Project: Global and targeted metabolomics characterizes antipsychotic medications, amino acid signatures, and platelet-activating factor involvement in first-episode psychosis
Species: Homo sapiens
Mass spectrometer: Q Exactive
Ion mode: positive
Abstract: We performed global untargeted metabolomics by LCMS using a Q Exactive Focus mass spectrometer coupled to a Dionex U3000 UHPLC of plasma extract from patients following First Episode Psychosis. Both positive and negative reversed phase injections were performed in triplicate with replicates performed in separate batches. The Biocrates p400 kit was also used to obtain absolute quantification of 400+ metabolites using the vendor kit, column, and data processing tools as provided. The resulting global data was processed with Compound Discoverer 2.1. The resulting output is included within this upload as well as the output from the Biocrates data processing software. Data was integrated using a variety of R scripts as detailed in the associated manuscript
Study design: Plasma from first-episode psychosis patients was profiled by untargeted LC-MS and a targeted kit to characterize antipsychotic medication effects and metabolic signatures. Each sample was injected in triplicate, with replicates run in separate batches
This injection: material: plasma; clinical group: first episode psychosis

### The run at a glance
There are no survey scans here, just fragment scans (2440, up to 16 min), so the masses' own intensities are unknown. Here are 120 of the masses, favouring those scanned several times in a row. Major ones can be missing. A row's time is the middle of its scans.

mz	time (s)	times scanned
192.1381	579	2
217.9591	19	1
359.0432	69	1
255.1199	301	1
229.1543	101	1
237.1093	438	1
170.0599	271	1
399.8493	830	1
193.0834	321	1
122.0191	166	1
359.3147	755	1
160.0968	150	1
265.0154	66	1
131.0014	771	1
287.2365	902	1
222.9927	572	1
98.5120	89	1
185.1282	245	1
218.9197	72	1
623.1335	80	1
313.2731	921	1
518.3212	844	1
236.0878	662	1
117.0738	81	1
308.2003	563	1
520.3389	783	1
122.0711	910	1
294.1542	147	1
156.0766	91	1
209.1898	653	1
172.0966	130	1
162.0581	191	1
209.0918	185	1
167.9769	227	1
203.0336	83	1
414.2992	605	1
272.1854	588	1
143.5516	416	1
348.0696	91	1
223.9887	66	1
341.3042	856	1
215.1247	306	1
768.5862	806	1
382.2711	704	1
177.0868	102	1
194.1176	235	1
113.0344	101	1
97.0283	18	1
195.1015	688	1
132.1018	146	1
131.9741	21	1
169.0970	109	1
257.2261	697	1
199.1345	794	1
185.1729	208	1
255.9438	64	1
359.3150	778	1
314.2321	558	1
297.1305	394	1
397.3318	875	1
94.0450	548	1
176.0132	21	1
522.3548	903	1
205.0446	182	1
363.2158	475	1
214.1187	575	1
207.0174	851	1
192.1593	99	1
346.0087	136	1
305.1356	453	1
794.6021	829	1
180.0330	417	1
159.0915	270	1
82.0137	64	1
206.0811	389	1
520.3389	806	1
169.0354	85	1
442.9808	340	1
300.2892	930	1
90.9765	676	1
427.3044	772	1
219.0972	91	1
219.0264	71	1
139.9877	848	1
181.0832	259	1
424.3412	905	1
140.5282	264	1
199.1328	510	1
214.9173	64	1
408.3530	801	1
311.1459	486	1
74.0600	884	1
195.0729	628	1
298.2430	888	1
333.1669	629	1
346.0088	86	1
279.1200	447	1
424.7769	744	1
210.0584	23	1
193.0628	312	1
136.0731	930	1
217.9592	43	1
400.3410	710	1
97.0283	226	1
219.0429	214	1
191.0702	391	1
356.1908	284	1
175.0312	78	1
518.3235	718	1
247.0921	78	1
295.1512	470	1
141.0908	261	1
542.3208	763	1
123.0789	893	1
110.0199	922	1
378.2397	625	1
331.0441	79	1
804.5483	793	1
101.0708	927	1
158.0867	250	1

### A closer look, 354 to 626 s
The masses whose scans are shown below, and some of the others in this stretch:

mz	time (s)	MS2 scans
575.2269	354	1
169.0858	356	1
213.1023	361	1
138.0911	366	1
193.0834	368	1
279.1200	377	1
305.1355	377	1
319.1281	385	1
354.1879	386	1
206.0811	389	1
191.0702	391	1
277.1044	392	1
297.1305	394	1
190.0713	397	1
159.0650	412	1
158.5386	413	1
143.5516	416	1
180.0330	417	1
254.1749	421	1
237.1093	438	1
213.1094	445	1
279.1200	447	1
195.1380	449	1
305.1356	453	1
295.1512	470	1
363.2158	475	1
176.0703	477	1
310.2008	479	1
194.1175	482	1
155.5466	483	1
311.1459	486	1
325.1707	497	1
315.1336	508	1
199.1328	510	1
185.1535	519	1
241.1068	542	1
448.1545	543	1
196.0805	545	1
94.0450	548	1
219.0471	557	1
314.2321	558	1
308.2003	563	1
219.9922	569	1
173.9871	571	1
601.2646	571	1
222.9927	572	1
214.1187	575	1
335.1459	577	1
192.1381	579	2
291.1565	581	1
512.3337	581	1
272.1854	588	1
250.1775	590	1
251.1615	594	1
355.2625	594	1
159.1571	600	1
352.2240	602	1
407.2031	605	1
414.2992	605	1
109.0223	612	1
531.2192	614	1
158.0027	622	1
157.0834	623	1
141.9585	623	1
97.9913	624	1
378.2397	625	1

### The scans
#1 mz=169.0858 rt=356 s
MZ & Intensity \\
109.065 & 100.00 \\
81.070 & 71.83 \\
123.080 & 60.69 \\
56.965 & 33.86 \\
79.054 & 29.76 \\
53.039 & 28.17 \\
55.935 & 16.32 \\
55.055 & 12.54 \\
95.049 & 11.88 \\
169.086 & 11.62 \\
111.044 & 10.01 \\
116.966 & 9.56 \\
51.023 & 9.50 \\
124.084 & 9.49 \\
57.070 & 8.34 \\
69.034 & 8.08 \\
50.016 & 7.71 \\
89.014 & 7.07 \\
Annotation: Ion C9H13O3+, likely [M+H]+ of C9H12O3; structure open. Confidence 0.95.
Peaks:
51.023: C4H3+ loss of C5H10O3
53.039: C4H5+ loss of C5H8O3
55.055: C4H7+ loss of C5H6O3
57.070: C4H9+ loss of C5H4O3
69.034: C4H5O+ loss of C5H8O2
79.054: C6H7+ loss of C3H6O3
81.070: C6H9+ loss of C3H4O3
95.049: C6H7O+ loss of C3H6O2
109.065: C7H9O+ loss of C2H4O2
111.044: C6H7O2+ loss of C3H6O
123.080: C8H11O+ loss of CH2O2
169.086: C9H13O3+ precursor

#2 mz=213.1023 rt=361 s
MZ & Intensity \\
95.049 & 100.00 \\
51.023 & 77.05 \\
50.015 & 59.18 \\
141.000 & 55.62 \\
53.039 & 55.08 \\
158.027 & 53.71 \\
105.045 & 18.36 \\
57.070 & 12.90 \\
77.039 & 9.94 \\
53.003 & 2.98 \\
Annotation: Best ion formula, uncertain: C13H13N2O+. Confidence 0.51.
Peaks:
50.015: C4H2+•
51.023: C4H3+ loss of C9H10N2O
53.039: C4H5+ loss of C9H8N2O
77.039: C6H5+ loss of C7H8N2O
95.049: C6H7O+ loss of C7H6N2
105.045: C6H5N2+ loss of C7H8O
Possible structures for C13H12N2O [M+H]+ (probability):
0.23 1,3-Diphenylurea, O=C(Nc1ccccc1)Nc1ccccc1
0.77 something else

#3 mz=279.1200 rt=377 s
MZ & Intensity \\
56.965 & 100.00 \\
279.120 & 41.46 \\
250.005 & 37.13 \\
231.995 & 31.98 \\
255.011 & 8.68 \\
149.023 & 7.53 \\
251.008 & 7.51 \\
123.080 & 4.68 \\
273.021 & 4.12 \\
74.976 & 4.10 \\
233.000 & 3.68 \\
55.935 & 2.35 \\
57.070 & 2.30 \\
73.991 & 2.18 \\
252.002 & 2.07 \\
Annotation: Best ion formula, uncertain: C13H20NaO5+. This ion alone may not settle the call. Much of the strong signal is not assigned to this ion.

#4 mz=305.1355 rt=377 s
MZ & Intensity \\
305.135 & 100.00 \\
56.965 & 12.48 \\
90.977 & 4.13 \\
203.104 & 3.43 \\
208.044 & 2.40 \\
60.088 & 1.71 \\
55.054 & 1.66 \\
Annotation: Best ion formula, uncertain: C15H22NaO5+.

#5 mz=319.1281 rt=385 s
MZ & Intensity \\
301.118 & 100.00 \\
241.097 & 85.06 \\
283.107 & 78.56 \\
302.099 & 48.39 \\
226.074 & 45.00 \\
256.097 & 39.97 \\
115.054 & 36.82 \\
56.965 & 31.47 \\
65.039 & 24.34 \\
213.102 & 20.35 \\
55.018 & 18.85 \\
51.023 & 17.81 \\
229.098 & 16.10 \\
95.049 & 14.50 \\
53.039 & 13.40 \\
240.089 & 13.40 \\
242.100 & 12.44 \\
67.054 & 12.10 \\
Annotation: Ion C16H19N2O5+, likely [M+H]+ of C16H18N2O5; structure open. Confidence 0.95.
Peaks:
51.023: C4H3+
53.039: C4H5+
55.018: C3H3O+
65.039: C5H5+
67.054: C5H7+
95.049: C6H7O+
115.054: C9H7+
213.102: C13H13N2O+ loss of C3H6O4
226.074: C13H10N2O2+•
229.098: C13H13N2O2+ loss of C3H6O3
240.089: C14H12N2O2+•
241.097: C14H13N2O2+ loss of C2H6O3
256.097: C15H14NO3+ loss of CH5NO2
283.107: C16H15N2O3+ loss of 2 H2O
301.118: C16H17N2O4+ loss of H2O
Possible structures for C16H18N2O5 [M+H]+ (probability):
0.07 C=CC1=C(C)C(=O)NC1(O)C=C1NC(=O)C(CCC(=O)O)=C1C
0.04 C=CC1=C(C)C(O)(C=C2NC(=O)C(CCC(=O)O)=C2C)NC1=O
0.89 something else

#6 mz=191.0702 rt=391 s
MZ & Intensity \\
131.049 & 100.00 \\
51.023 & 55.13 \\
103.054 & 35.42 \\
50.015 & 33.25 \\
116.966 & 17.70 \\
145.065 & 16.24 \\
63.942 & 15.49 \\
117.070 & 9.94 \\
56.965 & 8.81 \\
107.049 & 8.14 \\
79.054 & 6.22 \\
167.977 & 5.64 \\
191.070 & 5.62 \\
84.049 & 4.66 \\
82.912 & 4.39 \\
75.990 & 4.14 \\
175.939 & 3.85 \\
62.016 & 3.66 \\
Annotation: Ion formula C11H11O3+; adduct and structure open. Confidence 0.96.
Peaks:
50.015: C4H2+•
51.023: C4H3+ loss of C7H8O3
79.054: C6H7+ loss of C5H4O3
103.054: C8H7+ loss of C3H4O3
107.049: C7H7O+ loss of C4H4O2
117.070: C9H9+ loss of C2H2O3
131.049: C9H7O+ loss of C2H4O2
145.065: C10H9O+ loss of CH2O2
191.070: C11H11O3+ precursor

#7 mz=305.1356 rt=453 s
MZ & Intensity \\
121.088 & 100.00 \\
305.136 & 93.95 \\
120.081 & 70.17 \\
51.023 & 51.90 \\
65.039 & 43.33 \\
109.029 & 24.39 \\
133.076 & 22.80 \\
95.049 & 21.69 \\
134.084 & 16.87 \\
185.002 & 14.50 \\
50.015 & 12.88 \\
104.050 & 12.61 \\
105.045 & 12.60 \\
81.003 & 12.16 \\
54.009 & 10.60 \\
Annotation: Fragments with one fitting formula: 133.076 C8H9N2+, 120.081 C8H10N+, 109.029 C6H5O2+, 105.045 C6H5N2+, 104.050 C7H6N+, 95.049 C6H7O+, 65.039 C5H5+, 51.023 C4H3+. Often a marker: 120.081 (phenylalanine immonium); isomers are possible. Candidate ion formulas, none certain: C13H17N6O3+, score 0.28.

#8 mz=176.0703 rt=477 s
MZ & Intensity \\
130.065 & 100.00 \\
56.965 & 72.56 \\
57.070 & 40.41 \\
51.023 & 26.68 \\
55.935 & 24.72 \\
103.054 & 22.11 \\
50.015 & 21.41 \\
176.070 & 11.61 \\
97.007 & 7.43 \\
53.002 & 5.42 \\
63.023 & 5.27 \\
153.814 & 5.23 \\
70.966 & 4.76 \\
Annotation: Ion C10H10NO2+, likely [M+H]+ of C10H9NO2; structure open. Confidence 0.98.
Peaks:
50.015: C4H2+•
51.023: C4H3+ loss of C6H7NO2
53.002: C3HO+ loss of C7H9NO
63.023: C5H3+ loss of C5H7NO2
103.054: C8H7+ loss of C2H3NO2
130.065: C9H8N+ loss of CH2O2
176.070: C10H10NO2+ precursor
Possible structures for C10H9NO2 [M+H]+ (probability):
0.39 Indole-3-acetic acid, O=C(O)Cc1c[nH]c2ccccc12
0.61 something else

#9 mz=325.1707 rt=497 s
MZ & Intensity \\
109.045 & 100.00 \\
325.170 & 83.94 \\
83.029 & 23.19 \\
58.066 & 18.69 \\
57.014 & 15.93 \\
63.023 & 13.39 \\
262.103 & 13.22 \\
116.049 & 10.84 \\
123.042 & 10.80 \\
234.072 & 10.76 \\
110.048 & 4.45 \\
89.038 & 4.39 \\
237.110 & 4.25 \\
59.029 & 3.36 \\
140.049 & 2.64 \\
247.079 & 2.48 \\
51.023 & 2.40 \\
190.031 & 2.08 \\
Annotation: Formula C20H21FN2O, ion [M+H]+. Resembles Citalopram (CN(C)CCCC1(c2ccc(F)cc2)OCc2cc(C#N)ccc21) but not peak for peak; possibly an isomer. Belongs to Benzene and substituted derivatives.
Peaks:
83.029: C5H4F+
89.038: C7H5+
109.045: C7H6F+
116.049: C8H6N+
140.049: C10H6N+ loss of C10H16FNO
262.103: C18H13FN+
325.170: C20H22FN2O+ precursor

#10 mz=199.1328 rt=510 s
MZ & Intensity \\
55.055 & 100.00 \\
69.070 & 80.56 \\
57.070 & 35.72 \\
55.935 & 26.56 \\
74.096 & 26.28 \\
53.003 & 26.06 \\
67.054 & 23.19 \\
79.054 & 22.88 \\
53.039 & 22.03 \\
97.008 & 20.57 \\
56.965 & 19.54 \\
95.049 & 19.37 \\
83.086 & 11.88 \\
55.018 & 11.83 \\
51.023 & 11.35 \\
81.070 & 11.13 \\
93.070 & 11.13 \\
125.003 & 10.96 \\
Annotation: Ion formula C11H19O3+; adduct and structure open. Confidence 0.99.
Peaks:
51.023: C4H3+ loss of C7H16O3
53.003: C3HO+ loss of C8H18O2
53.039: C4H5+ loss of C7H14O3
55.018: C3H3O+ loss of C8H16O2
55.055: C4H7+ loss of C7H12O3
57.070: C4H9+ loss of C7H10O3
67.054: C5H7+ loss of C6H12O3
69.070: C5H9+ loss of C6H10O3
79.054: C6H7+ loss of C5H12O3
81.070: C6H9+ loss of C5H10O3
83.086: C6H11+ loss of C5H8O3
93.070: C7H9+ loss of C4H10O3
95.049: C6H7O+ loss of C5H12O2

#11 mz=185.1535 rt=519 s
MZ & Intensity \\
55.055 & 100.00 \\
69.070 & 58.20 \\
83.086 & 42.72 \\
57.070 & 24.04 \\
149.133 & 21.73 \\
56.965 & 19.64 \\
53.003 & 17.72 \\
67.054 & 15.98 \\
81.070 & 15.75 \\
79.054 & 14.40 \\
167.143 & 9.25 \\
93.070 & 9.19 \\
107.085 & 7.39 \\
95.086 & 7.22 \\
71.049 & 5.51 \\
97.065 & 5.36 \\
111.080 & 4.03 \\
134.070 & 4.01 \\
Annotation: [M+H]+ of C11H20O2; a weak lead is delta-Undecalactone, CCCCCCC1CCCC(=O)O1 or something close to it. Confidence 0.60. Likely class: Lactones.
Peaks:
53.003: C3HO+
55.055: C4H7+ loss of C7H14O2
57.070: C4H9+ loss of C7H12O2
67.054: C5H7+ loss of C6H14O2
69.070: C5H9+ loss of C6H12O2
71.049: C4H7O+ loss of C7H14O
79.054: C6H7+
81.070: C6H9+ loss of C5H12O2
83.086: C6H11+ loss of C5H10O2
93.070: C7H9+
95.086: C7H11+ loss of C4H10O2
97.065: C6H9O+ loss of C5H12O
107.085: C8H11+
111.080: C7H11O+ loss of C4H10O
149.133: C11H17+ loss of 2 H2O
167.143: C11H19O+ loss of H2O
Possible structures for C11H20O2 [M+H]+ (probability):
0.21 delta-Undecalactone, CCCCCCC1CCCC(=O)O1
0.03 3,7-dimethyloct-6-en-1-yl formate, CC(C)=CCCC(C)CCOC=O
0.03 gamma-Undecalactone, CCCCCCCC1CCC(=O)O1
0.73 something else

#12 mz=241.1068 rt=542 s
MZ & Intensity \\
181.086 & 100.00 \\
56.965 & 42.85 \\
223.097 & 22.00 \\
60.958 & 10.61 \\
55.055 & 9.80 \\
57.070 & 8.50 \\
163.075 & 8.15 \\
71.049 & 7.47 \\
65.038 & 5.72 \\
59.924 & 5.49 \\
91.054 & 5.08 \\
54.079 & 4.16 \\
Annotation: Ion C12H17O5+, likely [M+H]+ of C12H16O5; structure open. Confidence 0.99.
Peaks:
55.055: C4H7+ loss of C8H10O5
57.070: C4H9+ loss of C8H8O5
65.038: C5H5+ loss of C7H12O5
71.049: C4H7O+ loss of C8H10O4
91.054: C7H7+ loss of C5H10O5
163.075: C10H11O2+ loss of C2H6O3
181.086: C10H13O3+ loss of C2H4O2
223.097: C12H15O4+ loss of H2O
Possible structures for C12H16O5 [M+H]+ (probability):
0.23 CMPF, CCCc1oc(CCC(=O)O)c(C(=O)O)c1C
0.05 2-carboxyethyl-5-furanpentanoic acid, O=C(O)CCCCc1ccc(CCC(=O)O)o1
0.04 4-[2-(2-carboxyethyl)-4-methylfuran-3-yl]butanoic acid, Cc1coc(CCC(=O)O)c1CCCC(=O)O
0.04 3,4-dimethyl-5-carboxyethyl-2-furanpropanoic acid, Cc1c(CCC(=O)O)oc(CCC(=O)O)c1C
0.64 something else

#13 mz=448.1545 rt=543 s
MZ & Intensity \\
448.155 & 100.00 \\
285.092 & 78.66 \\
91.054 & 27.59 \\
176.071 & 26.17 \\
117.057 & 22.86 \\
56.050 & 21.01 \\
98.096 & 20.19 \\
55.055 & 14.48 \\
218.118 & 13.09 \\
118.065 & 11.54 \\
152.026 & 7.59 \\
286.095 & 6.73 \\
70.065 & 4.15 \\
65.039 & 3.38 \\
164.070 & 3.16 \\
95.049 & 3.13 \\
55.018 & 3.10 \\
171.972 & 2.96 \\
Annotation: Formula C23H27Cl2N3O2, ion [M+H]+. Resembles Aripiprazole (O=C1CCc2ccc(OCCCCN3CCN(c4cccc(Cl)c4Cl)CC3)cc2N1) but not peak for peak; possibly an isomer. Belongs to Diazinanes.
Peaks:
55.018: C3H3O+
55.055: C4H7+
56.050: C3H6N+
70.065: C4H8N+
91.054: C7H7+
98.096: C6H12N+
117.057: C8H7N+•
118.065: C8H8N+
152.026: C8H7ClN+
164.070: C9H10NO2+
171.972: C7H4Cl2N+
176.071: C10H10NO2+
218.118: C13H16NO2+
285.092: C14H19Cl2N2+ loss of C9H9NO2
448.155: C23H28Cl2N3O2+ precursor

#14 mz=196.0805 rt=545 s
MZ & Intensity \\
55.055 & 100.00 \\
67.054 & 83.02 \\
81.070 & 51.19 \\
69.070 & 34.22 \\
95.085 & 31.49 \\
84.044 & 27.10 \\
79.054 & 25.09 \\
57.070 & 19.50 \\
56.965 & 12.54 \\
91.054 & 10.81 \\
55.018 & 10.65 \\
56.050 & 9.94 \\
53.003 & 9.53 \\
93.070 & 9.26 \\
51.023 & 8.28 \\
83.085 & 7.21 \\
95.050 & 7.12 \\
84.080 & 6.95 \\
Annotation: Fragments with one fitting formula: 95.085 C7H11+, 95.050 C6H7O+, 93.070 C7H9+, 91.054 C7H7+, 84.080 C5H10N+, 84.044 C4H6NO+, 83.085 C6H11+, 81.070 C6H9+, 79.054 C6H7+, 69.070 C5H9+, 67.054 C5H7+, 57.070 C4H9+, 56.050 C3H6N+, 55.055 C4H7+, 55.018 C3H3O+, 51.023 C4H3+. Often a marker: 84.044 (glutamate or glutamine fragment); isomers are possible. Candidate ion formulas, none certain: C6H14NO6+, score 0.31.

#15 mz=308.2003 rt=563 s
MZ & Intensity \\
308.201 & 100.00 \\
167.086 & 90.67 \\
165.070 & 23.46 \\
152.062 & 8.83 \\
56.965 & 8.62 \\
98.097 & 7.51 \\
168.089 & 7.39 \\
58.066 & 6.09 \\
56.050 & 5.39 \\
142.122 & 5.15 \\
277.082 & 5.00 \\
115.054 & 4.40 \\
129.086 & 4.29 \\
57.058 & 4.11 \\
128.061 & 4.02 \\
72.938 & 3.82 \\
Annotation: Ion formula C21H26NO+; adduct and structure open. Confidence 1.00. Likely class: Benzene and substituted derivatives.
Peaks:
56.050: C3H6N+
58.066: C3H8N+
98.097: C6H12N+
115.054: C9H7+ loss of C12H19NO
142.122: C8H16NO+ loss of C13H10
165.070: C13H9+ loss of C8H17NO
167.086: C13H11+ loss of C8H15NO
308.201: C21H26NO+ precursor

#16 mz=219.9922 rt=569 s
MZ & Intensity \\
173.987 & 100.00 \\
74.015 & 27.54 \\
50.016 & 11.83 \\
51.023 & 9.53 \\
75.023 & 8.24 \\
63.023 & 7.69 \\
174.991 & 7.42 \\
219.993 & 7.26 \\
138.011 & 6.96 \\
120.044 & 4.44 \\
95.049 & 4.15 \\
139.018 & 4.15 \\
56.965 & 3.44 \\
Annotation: Ion C8H8Cl2NO2+, likely [M+H]+ of C8H7Cl2NO2; structure open. Confidence 1.00.
Peaks:
50.016: C4H2+•
51.023: C4H3+ loss of C4H5Cl2NO2
63.023: C5H3+ loss of C3H5Cl2NO2
95.049: C6H7O+ loss of C2HCl2NO
120.044: C7H6NO+ loss of CH2Cl2O
138.011: C7H5ClN+ loss of CH3ClO2
173.987: C7H6Cl2N+ loss of CH2O2
219.993: C8H8Cl2NO2+ precursor
Possible structures for C8H7Cl2NO2 [M+H]+ (probability):
0.21 2-(2,6-dichloroanilino)acetic acid, O=C(O)CNc1c(Cl)cccc1Cl
0.10 2-(2,3-dichloroanilino)acetic acid, O=C(O)CNc1cccc(Cl)c1Cl
0.69 something else

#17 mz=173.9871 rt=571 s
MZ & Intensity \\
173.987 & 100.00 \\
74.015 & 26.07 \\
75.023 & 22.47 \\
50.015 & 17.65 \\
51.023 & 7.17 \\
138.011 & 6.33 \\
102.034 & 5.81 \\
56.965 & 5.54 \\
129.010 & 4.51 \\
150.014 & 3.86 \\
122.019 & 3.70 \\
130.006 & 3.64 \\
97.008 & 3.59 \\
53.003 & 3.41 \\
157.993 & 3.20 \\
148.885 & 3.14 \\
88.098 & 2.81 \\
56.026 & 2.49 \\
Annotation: Ion formula C7H6Cl2N+; adduct and structure open. May be an in-source fragment. Confidence 0.98.
Peaks:
50.015: C4H2+•
51.023: C4H3+ loss of C3H3Cl2N
138.011: C7H5ClN+ loss of HCl
173.987: C7H6Cl2N+ precursor

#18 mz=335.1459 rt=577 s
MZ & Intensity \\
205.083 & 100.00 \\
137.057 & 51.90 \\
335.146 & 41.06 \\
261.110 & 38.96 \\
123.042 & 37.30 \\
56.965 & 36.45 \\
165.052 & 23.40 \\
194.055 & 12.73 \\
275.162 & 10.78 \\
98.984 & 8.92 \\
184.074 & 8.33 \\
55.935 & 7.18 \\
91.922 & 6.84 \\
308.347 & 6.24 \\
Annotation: Best ion formula, uncertain: C16H24NaO6+. Confidence 0.77.
Peaks:
123.042: C5H8NaO2+
137.057: C6H10NaO2+ loss of C10H14O4
165.052: C7H10NaO3+ loss of C9H14O3
205.083: C10H14NaO3+ loss of C6H10O3
261.110: C13H18NaO4+ loss of C3H6O2
335.146: C16H24NaO6+ precursor

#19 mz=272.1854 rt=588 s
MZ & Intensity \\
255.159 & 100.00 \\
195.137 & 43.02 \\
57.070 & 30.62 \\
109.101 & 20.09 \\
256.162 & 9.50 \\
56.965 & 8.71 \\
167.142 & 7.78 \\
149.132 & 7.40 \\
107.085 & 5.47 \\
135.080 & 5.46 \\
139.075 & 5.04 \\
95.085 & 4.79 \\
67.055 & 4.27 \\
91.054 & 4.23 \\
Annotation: Ion formula C14H26NO4+; adduct and structure open. Confidence 1.00.
Peaks:
57.070: C4H9+
67.055: C5H7+
91.054: C7H7+
95.085: C7H11+ loss of C7H15NO4
107.085: C8H11+ loss of C6H15NO4
109.101: C8H13+ loss of C6H13NO4
135.080: C9H11O+
139.075: C8H11O2+ loss of C6H15NO2
149.132: C11H17+ loss of C3H9NO4
167.142: C11H19O+ loss of C3H7NO3
195.137: C12H19O2+ loss of C2H7NO2
255.159: C14H23O4+ loss of NH3

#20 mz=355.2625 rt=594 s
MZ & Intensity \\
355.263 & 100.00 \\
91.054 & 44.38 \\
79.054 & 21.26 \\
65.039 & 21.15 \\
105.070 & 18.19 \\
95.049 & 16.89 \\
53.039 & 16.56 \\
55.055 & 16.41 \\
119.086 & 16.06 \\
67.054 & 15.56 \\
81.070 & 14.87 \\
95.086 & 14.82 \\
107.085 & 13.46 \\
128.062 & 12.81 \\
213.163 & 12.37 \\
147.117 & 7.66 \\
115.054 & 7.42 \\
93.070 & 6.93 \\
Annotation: Ion formula C24H35O2+; adduct and structure open. Confidence 0.99.
Peaks:
53.039: C4H5+
55.055: C4H7+
65.039: C5H5+
67.054: C5H7+
79.054: C6H7+
81.070: C6H9+
91.054: C7H7+
93.070: C7H9+
95.049: C6H7O+
95.086: C7H11+
105.070: C8H9+
107.085: C8H11+
115.054: C9H7+
119.086: C9H11+
128.062: C10H8+•
147.117: C11H15+
213.163: C16H21+ loss of C8H14O2
355.263: C24H35O2+ precursor

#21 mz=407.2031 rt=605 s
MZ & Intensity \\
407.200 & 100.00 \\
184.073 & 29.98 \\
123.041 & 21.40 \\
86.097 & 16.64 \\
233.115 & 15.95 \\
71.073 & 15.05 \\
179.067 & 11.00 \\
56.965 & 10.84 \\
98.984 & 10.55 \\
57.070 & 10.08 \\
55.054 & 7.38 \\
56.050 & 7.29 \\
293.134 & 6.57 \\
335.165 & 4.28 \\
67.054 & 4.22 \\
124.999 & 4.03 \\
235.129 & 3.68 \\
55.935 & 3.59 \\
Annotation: Fragments with one fitting formula: 86.097 C5H12N+, 67.054 C5H7+, 57.070 C4H9+, 56.050 C3H6N+, 55.054 C4H7+.

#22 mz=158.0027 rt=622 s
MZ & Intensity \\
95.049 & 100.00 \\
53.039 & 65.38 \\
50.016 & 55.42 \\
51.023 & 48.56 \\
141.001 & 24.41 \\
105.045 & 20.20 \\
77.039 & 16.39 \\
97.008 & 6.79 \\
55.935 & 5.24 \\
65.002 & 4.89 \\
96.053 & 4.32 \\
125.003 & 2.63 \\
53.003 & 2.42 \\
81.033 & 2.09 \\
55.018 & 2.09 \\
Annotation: Fragments with one fitting formula: 51.023 C4H3+.

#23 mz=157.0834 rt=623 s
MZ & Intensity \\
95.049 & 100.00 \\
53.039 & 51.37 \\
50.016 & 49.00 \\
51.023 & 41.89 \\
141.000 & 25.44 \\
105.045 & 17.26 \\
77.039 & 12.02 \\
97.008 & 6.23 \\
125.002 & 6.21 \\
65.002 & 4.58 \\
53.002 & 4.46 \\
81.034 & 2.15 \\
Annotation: Candidate ion formulas, none certain: C6H14NaO3+, score 0.11.

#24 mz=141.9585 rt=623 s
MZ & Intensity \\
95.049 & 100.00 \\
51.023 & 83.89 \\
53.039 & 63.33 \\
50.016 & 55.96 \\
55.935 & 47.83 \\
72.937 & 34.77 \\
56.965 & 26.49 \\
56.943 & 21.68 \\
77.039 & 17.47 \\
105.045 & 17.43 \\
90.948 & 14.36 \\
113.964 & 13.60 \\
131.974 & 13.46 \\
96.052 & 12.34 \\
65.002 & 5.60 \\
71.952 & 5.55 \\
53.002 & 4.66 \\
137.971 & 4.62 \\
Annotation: Likely iron adduct ion: FeC3H4NO2+. Confidence 0.97.

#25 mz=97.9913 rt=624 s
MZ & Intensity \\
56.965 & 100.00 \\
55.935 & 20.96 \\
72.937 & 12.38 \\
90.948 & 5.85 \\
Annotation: Reads as inorganic or metal-containing ion. Confidence 0.80.

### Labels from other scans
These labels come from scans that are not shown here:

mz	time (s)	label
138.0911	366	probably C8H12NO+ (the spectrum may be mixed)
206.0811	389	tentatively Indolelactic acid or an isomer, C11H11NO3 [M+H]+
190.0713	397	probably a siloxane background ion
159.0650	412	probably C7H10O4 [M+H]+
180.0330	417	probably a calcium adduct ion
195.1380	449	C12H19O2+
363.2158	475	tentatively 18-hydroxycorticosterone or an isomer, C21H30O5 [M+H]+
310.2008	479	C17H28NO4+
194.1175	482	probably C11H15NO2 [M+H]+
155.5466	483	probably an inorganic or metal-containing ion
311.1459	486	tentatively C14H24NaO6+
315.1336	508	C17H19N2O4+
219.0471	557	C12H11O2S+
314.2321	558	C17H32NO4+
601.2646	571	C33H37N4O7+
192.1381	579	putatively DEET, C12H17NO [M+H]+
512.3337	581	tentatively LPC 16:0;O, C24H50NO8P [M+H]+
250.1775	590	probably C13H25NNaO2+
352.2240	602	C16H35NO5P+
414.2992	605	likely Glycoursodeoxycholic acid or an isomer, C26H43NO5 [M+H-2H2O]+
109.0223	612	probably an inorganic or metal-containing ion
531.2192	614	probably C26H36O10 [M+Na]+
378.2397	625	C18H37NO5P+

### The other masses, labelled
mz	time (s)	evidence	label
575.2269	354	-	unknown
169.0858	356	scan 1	probably C9H12O3 [M+H]+
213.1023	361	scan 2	tentatively C13H13N2O+
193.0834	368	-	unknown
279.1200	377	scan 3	tentatively C13H20NaO5+ (the spectrum may be mixed)
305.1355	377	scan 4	tentatively C15H22NaO5+
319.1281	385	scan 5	probably C16H18N2O5 [M+H]+
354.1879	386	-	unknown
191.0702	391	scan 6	C11H11O3+
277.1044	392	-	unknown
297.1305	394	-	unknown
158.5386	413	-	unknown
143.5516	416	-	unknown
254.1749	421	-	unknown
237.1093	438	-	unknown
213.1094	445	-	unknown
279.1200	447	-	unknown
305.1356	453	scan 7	unknown
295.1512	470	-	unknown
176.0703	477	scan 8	probably C10H9NO2 [M+H]+
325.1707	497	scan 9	tentatively Citalopram or an isomer, C20H21FN2O [M+H]+
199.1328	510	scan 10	C11H19O3+
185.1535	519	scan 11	tentatively delta-Undecalactone or an isomer, C11H20O2 [M+H]+
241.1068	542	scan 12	probably C12H16O5 [M+H]+
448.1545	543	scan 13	tentatively Aripiprazole or an isomer, C23H27Cl2N3O2 [M+H]+
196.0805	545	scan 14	unknown
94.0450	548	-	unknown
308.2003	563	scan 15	C21H26NO+
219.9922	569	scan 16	probably C8H7Cl2NO2 [M+H]+
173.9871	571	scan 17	probably C7H6Cl2N+
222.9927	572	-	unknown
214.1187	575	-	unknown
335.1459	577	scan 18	tentatively C16H24NaO6+
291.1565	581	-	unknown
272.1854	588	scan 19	C14H26NO4+
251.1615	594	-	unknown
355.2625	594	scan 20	C24H35O2+
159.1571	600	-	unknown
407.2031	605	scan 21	unknown
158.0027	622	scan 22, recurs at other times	unknown (perhaps background, or a peak's tail)
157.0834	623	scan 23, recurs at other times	unknown (perhaps background, or a peak's tail)
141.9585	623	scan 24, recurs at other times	probably an iron adduct ion (perhaps background, or a peak's tail)
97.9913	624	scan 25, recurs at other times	probably an inorganic or metal-containing ion (perhaps background, or a peak's tail)